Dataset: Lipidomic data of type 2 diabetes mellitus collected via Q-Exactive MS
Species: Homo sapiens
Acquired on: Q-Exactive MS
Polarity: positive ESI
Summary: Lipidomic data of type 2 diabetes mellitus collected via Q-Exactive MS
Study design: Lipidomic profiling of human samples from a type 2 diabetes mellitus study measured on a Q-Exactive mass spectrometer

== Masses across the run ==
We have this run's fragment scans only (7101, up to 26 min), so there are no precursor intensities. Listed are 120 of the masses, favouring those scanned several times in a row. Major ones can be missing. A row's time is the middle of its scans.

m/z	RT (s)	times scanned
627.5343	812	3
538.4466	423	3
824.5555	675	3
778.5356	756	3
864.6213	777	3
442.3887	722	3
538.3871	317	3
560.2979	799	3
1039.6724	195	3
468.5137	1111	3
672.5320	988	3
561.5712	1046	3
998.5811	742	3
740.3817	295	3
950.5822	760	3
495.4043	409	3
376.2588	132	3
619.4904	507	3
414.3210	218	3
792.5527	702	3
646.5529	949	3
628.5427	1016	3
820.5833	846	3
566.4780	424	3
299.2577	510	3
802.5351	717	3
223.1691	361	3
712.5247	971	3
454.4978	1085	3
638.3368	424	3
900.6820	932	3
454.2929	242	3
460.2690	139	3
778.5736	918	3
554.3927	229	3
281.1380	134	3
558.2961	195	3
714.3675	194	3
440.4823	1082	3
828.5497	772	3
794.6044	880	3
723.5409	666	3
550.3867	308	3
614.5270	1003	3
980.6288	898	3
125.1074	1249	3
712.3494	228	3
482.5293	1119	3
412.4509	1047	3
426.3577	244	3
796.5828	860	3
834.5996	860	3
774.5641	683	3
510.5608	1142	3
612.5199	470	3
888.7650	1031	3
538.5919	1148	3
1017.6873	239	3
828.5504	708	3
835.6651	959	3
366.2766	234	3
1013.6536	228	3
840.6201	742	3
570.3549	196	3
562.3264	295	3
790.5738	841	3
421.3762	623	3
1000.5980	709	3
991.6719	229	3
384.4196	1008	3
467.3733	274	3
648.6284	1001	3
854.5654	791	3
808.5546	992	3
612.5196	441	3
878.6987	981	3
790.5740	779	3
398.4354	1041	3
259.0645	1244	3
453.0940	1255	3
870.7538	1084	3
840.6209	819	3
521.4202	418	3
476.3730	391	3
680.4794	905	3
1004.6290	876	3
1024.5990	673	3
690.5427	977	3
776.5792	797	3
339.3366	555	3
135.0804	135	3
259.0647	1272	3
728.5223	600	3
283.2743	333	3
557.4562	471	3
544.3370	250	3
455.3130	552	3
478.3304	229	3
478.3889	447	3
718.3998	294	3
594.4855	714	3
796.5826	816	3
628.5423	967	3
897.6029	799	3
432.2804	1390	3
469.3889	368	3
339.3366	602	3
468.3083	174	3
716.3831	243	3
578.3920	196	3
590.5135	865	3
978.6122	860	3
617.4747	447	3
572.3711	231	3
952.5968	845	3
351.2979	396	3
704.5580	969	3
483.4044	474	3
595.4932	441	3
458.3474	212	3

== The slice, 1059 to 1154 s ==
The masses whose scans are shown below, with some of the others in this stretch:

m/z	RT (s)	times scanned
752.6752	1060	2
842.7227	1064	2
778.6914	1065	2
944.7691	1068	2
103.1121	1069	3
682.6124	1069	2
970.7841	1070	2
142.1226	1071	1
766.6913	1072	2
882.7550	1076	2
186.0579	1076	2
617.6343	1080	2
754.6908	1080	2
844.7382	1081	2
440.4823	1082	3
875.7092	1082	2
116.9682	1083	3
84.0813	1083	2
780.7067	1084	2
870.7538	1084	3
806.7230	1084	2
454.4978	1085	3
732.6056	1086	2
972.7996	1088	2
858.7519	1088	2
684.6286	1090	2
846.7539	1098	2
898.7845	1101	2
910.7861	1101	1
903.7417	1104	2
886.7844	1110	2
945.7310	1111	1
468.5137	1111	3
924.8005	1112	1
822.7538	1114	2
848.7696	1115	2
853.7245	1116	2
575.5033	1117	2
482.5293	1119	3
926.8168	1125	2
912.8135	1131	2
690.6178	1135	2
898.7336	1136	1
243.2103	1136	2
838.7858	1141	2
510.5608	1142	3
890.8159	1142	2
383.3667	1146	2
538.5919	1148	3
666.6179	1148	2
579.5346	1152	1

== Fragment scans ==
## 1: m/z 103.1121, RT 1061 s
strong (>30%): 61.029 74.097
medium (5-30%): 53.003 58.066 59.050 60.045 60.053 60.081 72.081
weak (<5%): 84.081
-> Small ions: 74.097 C4H12N+, 72.081 C4H10N+, 60.081 C3H10N+, 59.050 C3H7O+, 58.066 C3H8N+.

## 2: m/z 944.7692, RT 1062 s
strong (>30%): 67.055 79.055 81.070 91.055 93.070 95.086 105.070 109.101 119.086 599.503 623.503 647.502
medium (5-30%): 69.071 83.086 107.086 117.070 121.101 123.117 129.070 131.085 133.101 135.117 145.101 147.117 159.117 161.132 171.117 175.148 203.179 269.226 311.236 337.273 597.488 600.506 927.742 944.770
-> Tentative composition C59H103NNaO6+. This ion alone may not settle the call.
Fragment ions: 944.770 precursor | 927.742 C59H100NaO6+ loss of NH3 | 647.502 C41H68NaO4+ | 623.503 C39H68NaO4+ | 599.503 C37H68NaO4+ | 311.236 C20H32NaO+ | 269.226 C20H29+ | 203.179 C15H23+ | 175.148 C13H19+ | 171.117 C13H15+ | 161.132 C12H17+ | 159.117 C12H15+ | 147.117 C11H15+ | 145.101 C11H13+ | 135.117 C10H15+ | 133.101 C10H13+ | 131.085 C10H11+ | 129.070 C10H9+ | 123.117 C9H15+ | 121.101 C9H13+ | 119.086 C9H11+ | 117.070 C9H9+ | 109.101 C8H13+ | 107.086 C8H11+ | 105.070 C8H9+ | 95.086 C7H11+ | 93.070 C7H9+ | 91.055 C7H7+ | 83.086 C6H11+ | 81.070 C6H9+ | 79.055 C6H7+ | 69.071 C5H9+ | 67.055 C5H7+

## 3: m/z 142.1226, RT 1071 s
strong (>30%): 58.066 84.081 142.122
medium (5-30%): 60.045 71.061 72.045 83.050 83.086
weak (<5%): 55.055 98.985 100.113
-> Likely formula C8H15NO ([M+H]+, ion C8H16NO+).
Fragment ions: 142.122 precursor | 84.081 C5H10N+ loss of C3H6O | 83.086 C6H11+ loss of C2H5NO | 83.050 C5H7O+ loss of C3H9N | 72.045 C3H6NO+ loss of C5H10 | 60.045 C2H6NO+ loss of C6H10 | 58.066 C3H8N+ loss of C5H8O | 55.055 C4H7+ loss of C4H9NO

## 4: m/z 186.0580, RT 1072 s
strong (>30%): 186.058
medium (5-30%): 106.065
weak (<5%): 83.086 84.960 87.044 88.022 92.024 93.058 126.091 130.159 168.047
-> Tentative composition C8H12NO2S+.
Fragment ions: 186.058 precursor | 168.047 C8H10NOS+ loss of H2O | 126.091 C7H12NO+ loss of COS | 106.065 C7H8N+ loss of CH4O2S | 93.058 C6H7N+• | 88.022 C3H6NS+ loss of C5H6O2

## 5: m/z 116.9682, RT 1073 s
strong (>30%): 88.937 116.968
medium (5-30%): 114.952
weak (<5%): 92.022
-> Likely inorganic or metal-containing ion.

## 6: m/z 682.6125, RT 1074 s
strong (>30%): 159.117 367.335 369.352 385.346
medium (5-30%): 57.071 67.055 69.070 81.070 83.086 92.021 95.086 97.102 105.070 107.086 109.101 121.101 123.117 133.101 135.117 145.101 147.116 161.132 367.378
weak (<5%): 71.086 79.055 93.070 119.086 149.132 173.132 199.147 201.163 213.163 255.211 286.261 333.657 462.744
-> Ion formula C45H80NO3+; adduct and structure open. Class: Steroids and steroid derivatives.
Fragment ions: 385.346 C27H45O+ | 369.352 C27H45+ | 255.211 C19H27+ | 161.132 C12H17+ | 159.117 C12H15+ | 149.132 C11H17+ | 147.116 C11H15+ | 145.101 C11H13+ | 135.117 C10H15+ | 133.101 C10H13+ | 123.117 C9H15+ | 121.101 C9H13+ | 119.086 C9H11+ | 109.101 C8H13+ | 107.086 C8H11+ | 105.070 C8H9+ | 97.102 C7H13+ | 95.086 C7H11+ | 83.086 C6H11+ | 81.070 C6H9+ | 71.086 C5H11+ | 69.070 C5H9+ | 67.055 C5H7+ | 57.071 C4H9+

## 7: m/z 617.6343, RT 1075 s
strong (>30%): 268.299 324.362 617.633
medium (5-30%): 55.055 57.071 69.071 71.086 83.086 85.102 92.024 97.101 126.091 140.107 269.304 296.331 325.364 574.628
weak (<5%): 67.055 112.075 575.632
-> Tentative composition C41H81N2O+.

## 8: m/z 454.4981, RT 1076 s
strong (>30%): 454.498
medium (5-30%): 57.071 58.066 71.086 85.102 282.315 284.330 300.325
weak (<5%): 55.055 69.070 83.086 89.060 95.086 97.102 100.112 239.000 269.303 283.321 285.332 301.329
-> Ion formula C30H64NO+; adduct and structure open.

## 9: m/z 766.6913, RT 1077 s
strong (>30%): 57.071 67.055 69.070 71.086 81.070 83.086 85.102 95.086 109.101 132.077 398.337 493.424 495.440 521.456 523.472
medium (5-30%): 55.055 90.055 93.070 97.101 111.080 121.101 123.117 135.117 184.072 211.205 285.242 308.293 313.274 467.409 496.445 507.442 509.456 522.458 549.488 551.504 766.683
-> Ion formula C47H92NO6+; adduct and structure open. Class: Glycerolipids.
Fragment ions: 551.504 C35H67O4+ | 549.488 C35H65O4+ | 523.472 C33H63O4+ | 507.442 C32H59O4+ | 313.274 C19H37O3+ | 135.117 C10H15+ | 123.117 C9H15+ | 121.101 C9H13+ | 111.080 C7H11O+ | 109.101 C8H13+ | 97.101 C7H13+ | 95.086 C7H11+ | 93.070 C7H9+ | 85.102 C6H13+ | 83.086 C6H11+ | 81.070 C6H9+ | 71.086 C5H11+ | 69.070 C5H9+ | 67.055 C5H7+ | 57.071 C4H9+ | 55.055 C4H7+

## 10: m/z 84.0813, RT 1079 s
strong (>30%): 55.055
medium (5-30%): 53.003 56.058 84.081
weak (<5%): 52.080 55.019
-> Tentative composition C5H10N+.
Fragment ions: 84.081 precursor | 55.055 C4H7+ loss of CH3N

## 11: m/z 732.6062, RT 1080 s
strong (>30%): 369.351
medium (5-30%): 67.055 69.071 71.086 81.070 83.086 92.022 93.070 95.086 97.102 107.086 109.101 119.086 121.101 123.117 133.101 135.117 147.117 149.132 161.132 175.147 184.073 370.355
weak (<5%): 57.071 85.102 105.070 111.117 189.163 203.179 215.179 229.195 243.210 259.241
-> Small ions: 149.132 C11H17+, 147.117 C11H15+, 133.101 C10H13+, 123.117 C9H15+, 121.101 C9H13+, 119.086 C9H11+, 109.101 C8H13+, 107.086 C8H11+, 97.102 C7H13+, 95.086 C7H11+, 93.070 C7H9+, 83.086 C6H11+, 81.070 C6H9+, 71.086 C5H11+, 69.071 C5H9+, 67.055 C5H7+.

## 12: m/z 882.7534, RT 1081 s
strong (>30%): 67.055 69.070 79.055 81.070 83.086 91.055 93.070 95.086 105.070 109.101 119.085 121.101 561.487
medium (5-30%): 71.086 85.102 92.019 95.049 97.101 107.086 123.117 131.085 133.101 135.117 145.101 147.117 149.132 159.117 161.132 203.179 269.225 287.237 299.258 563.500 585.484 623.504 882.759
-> Likely formula C56H96O6 ([M+NH4]+, ion C56H100NO6+). Class: Glycerolipids.
Fragment ions: 882.759 precursor | 623.504 C41H67O4+ | 287.237 C20H31O+ | 203.179 C15H23+ | 161.132 C12H17+ | 159.117 C12H15+ | 149.132 C11H17+ | 147.117 C11H15+ | 145.101 C11H13+ | 135.117 C10H15+ | 133.101 C10H13+ | 131.085 C10H11+ | 123.117 C9H15+ | 121.101 C9H13+ | 119.085 C9H11+ | 109.101 C8H13+ | 107.086 C8H11+ | 105.070 C8H9+ | 97.101 C7H13+ | 95.086 C7H11+ | 95.049 C6H7O+ | 93.070 C7H9+ | 91.055 C7H7+ | 85.102 C6H13+ | 83.086 C6H11+ | 81.070 C6H9+ | 79.055 C6H7+ | 71.086 C5H11+ | 69.070 C5H9+ | 67.055 C5H7+

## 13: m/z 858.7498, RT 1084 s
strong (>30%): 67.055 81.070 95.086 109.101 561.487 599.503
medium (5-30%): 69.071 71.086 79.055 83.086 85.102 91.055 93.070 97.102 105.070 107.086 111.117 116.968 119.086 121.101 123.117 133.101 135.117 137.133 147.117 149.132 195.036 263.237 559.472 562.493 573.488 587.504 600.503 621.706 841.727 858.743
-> Ion formula C54H100NO6+; adduct and structure open. Class: Glycerolipids.
Fragment ions: 599.503 C39H67O4+ | 587.504 C38H67O4+ | 573.488 C37H65O4+ | 559.472 C36H63O4+ | 263.237 C18H31O+ | 149.132 C11H17+ | 147.117 C11H15+ | 137.133 C10H17+ | 135.117 C10H15+ | 133.101 C10H13+ | 123.117 C9H15+ | 121.101 C9H13+ | 119.086 C9H11+ | 111.117 C8H15+ | 109.101 C8H13+ | 107.086 C8H11+ | 105.070 C8H9+ | 97.102 C7H13+ | 95.086 C7H11+ | 93.070 C7H9+ | 91.055 C7H7+ | 85.102 C6H13+ | 83.086 C6H11+ | 81.070 C6H9+ | 79.055 C6H7+ | 71.086 C5H11+ | 69.071 C5H9+ | 67.055 C5H7+

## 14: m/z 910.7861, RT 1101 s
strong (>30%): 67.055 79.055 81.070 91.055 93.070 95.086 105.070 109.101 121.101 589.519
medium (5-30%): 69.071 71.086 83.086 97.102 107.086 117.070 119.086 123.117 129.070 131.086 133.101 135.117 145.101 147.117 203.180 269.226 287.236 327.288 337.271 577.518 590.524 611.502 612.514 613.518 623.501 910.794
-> Likely formula C58H100O6 ([M+NH4]+, ion C58H104NO6+). Class: Glycerolipids.
Fragment ions: 910.794 precursor | 612.514 C40H68O4+• | 589.519 C38H69O4+ | 269.226 C20H29+ | 203.180 C15H23+ | 147.117 C11H15+ | 145.101 C11H13+ | 135.117 C10H15+ | 133.101 C10H13+ | 131.086 C10H11+ | 129.070 C10H9+ | 123.117 C9H15+ | 121.101 C9H13+ | 119.086 C9H11+ | 117.070 C9H9+ | 109.101 C8H13+ | 107.086 C8H11+ | 105.070 C8H9+ | 97.102 C7H13+ | 95.086 C7H11+ | 93.070 C7H9+ | 91.055 C7H7+ | 83.086 C6H11+ | 81.070 C6H9+ | 79.055 C6H7+ | 71.086 C5H11+ | 69.071 C5H9+ | 67.055 C5H7+

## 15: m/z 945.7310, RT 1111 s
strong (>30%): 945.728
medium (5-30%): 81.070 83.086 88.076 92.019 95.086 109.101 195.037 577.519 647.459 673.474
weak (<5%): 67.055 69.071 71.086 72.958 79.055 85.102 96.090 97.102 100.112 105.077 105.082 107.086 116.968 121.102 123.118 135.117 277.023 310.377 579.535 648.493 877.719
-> Tentative composition C59H102KO6+.
Fragment ions: 945.728 precursor | 579.535 C37H71O4+ | 577.519 C37H69O4+ | 135.117 C10H15+ | 123.118 C9H15+ | 121.102 C9H13+ | 109.101 C8H13+ | 107.086 C8H11+ | 97.102 C7H13+ | 95.086 C7H11+ | 85.102 C6H13+ | 83.086 C6H11+ | 81.070 C6H9+ | 79.055 C6H7+ | 71.086 C5H11+ | 69.071 C5H9+ | 67.055 C5H7+

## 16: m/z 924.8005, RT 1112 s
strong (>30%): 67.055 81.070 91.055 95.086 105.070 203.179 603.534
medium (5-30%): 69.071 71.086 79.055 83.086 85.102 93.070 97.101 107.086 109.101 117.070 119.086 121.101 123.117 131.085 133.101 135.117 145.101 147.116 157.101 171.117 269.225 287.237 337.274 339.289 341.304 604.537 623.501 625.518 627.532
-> triacylglycerol; TG 56:6; C59H102O6; [M+NH4]+.
Fragment ions: 339.289 C21H39O3+ | 337.274 C21H37O3+ | 287.237 C20H31O+ | 203.179 C15H23+ | 171.117 C13H15+ | 147.116 C11H15+ | 145.101 C11H13+ | 135.117 C10H15+ | 133.101 C10H13+ | 131.085 C10H11+ | 123.117 C9H15+ | 121.101 C9H13+ | 119.086 C9H11+ | 117.070 C9H9+ | 109.101 C8H13+ | 107.086 C8H11+ | 105.070 C8H9+ | 97.101 C7H13+ | 95.086 C7H11+ | 93.070 C7H9+ | 91.055 C7H7+ | 85.102 C6H13+ | 83.086 C6H11+ | 81.070 C6H9+ | 79.055 C6H7+ | 71.086 C5H11+ | 69.071 C5H9+ | 67.055 C5H7+

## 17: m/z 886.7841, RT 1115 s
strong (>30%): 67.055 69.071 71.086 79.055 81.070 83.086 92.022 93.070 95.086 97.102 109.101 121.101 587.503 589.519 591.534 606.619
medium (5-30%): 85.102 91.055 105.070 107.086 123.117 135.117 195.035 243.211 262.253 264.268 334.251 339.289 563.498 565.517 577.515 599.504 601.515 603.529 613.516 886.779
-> Ion formula C56H104NO6+; adduct and structure open. Class: Glycerolipids.
Fragment ions: 886.779 precursor | 606.619 C40H80NO2+ | 599.504 C39H67O4+ | 591.534 C38H71O4+ | 589.519 C38H69O4+ | 262.253 C18H32N+ | 243.211 C18H27+ | 135.117 C10H15+ | 123.117 C9H15+ | 121.101 C9H13+ | 109.101 C8H13+ | 107.086 C8H11+ | 105.070 C8H9+ | 97.102 C7H13+ | 95.086 C7H11+ | 93.070 C7H9+ | 91.055 C7H7+ | 85.102 C6H13+ | 83.086 C6H11+ | 81.070 C6H9+ | 79.055 C6H7+ | 71.086 C5H11+ | 69.071 C5H9+ | 67.055 C5H7+

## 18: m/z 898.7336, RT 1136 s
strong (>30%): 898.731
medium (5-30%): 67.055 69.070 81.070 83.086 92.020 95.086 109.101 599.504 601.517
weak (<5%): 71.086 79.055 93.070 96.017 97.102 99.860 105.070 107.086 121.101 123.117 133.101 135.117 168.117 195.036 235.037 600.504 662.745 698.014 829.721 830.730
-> Small ions: 135.117 C10H15+, 133.101 C10H13+, 123.117 C9H15+, 121.101 C9H13+, 109.101 C8H13+, 107.086 C8H11+, 105.070 C8H9+, 97.102 C7H13+, 95.086 C7H11+, 93.070 C7H9+, 83.086 C6H11+, 81.070 C6H9+, 79.055 C6H7+, 71.086 C5H11+, 69.070 C5H9+, 67.055 C5H7+.

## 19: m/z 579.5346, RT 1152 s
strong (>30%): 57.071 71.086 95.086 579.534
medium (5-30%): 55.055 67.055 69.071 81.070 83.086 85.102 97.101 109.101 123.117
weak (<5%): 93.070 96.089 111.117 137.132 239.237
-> Ion formula C37H71O4+; adduct and structure open. Class: Glycerolipids.
Fragment ions: 579.534 precursor | 239.237 C16H31O+ | 137.132 C10H17+ | 123.117 C9H15+ | 111.117 C8H15+ | 109.101 C8H13+ | 97.101 C7H13+ | 95.086 C7H11+ | 85.102 C6H13+ | 83.086 C6H11+ | 81.070 C6H9+ | 71.086 C5H11+ | 69.071 C5H9+ | 67.055 C5H7+ | 57.071 C4H9+ | 55.055 C4H7+

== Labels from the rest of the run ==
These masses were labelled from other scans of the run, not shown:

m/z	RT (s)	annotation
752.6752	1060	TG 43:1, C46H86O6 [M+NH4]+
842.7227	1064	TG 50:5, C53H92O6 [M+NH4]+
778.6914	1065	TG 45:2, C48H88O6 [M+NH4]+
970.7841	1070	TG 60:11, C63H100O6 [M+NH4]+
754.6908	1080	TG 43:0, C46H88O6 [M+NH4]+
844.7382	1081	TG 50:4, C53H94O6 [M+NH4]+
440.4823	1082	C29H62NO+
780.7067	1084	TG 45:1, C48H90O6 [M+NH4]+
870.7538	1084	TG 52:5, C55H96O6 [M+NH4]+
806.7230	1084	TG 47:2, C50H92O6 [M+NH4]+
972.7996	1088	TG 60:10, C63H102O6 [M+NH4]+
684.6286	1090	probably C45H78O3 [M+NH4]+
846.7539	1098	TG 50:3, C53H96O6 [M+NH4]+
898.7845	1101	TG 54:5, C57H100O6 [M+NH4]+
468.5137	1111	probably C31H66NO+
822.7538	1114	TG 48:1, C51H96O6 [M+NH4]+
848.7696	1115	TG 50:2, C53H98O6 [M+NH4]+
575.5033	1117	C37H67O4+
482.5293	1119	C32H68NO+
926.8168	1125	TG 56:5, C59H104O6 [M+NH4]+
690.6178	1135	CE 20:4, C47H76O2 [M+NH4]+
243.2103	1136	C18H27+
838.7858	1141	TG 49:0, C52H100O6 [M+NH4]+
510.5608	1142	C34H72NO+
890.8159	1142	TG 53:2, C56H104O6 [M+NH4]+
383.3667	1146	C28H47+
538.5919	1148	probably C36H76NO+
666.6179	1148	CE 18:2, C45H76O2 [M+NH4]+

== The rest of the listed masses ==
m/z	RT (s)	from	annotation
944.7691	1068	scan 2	tentatively C59H103NNaO6+
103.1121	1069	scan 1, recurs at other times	unassigned (perhaps background, or a peak's tail)
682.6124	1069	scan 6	C45H80NO3+
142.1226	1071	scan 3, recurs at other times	probably C8H15NO [M+H]+ (perhaps background, or a peak's tail)
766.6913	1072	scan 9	C47H92NO6+
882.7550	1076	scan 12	probably C56H96O6 [M+NH4]+
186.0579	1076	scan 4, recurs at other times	tentatively C8H12NO2S+ (perhaps background, or a peak's tail)
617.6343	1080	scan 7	tentatively C41H81N2O+
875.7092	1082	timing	probably [M+Na]+ of the molecule that gives 870.7538 (TG 52:5)
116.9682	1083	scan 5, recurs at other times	probably an inorganic or metal-containing ion (perhaps background, or a peak's tail)
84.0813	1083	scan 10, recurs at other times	tentatively C5H10N+ (perhaps background, or a peak's tail)
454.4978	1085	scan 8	probably C30H64NO+
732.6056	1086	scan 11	unassigned
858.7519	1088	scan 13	C54H100NO6+
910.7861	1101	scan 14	probably C58H100O6 [M+NH4]+
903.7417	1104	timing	probably [M+Na]+ of the molecule that gives 898.7845 (TG 54:5)
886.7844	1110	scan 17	C56H104NO6+
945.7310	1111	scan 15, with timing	probably [M+K]+ of the molecule that gives 924.8005 (TG 56:6)
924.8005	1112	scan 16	TG 56:6, C59H102O6 [M+NH4]+
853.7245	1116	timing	probably [M+Na]+ of the molecule that gives 848.7696 (TG 50:2)
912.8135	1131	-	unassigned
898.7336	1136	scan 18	unassigned
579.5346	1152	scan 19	C37H71O4+

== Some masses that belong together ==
- At 1084 s, 2 masses probably come from one molecule, TG 52:5 (C55H96O6): 870.7538 [M+NH4]+ and 875.7092 [M+Na]+.
- At 1101 s, 2 masses probably come from one molecule, TG 54:5 (C57H100O6): 898.7845 [M+NH4]+ and 903.7417 [M+Na]+.
- At 1112 s, 2 masses probably come from one molecule, TG 56:6 (C59H102O6): 924.8005 [M+NH4]+ and 945.7310 [M+K]+.
- At 1115 s, 2 masses probably come from one molecule, TG 50:2 (C53H98O6): 848.7696 [M+NH4]+ and 853.7245 [M+Na]+.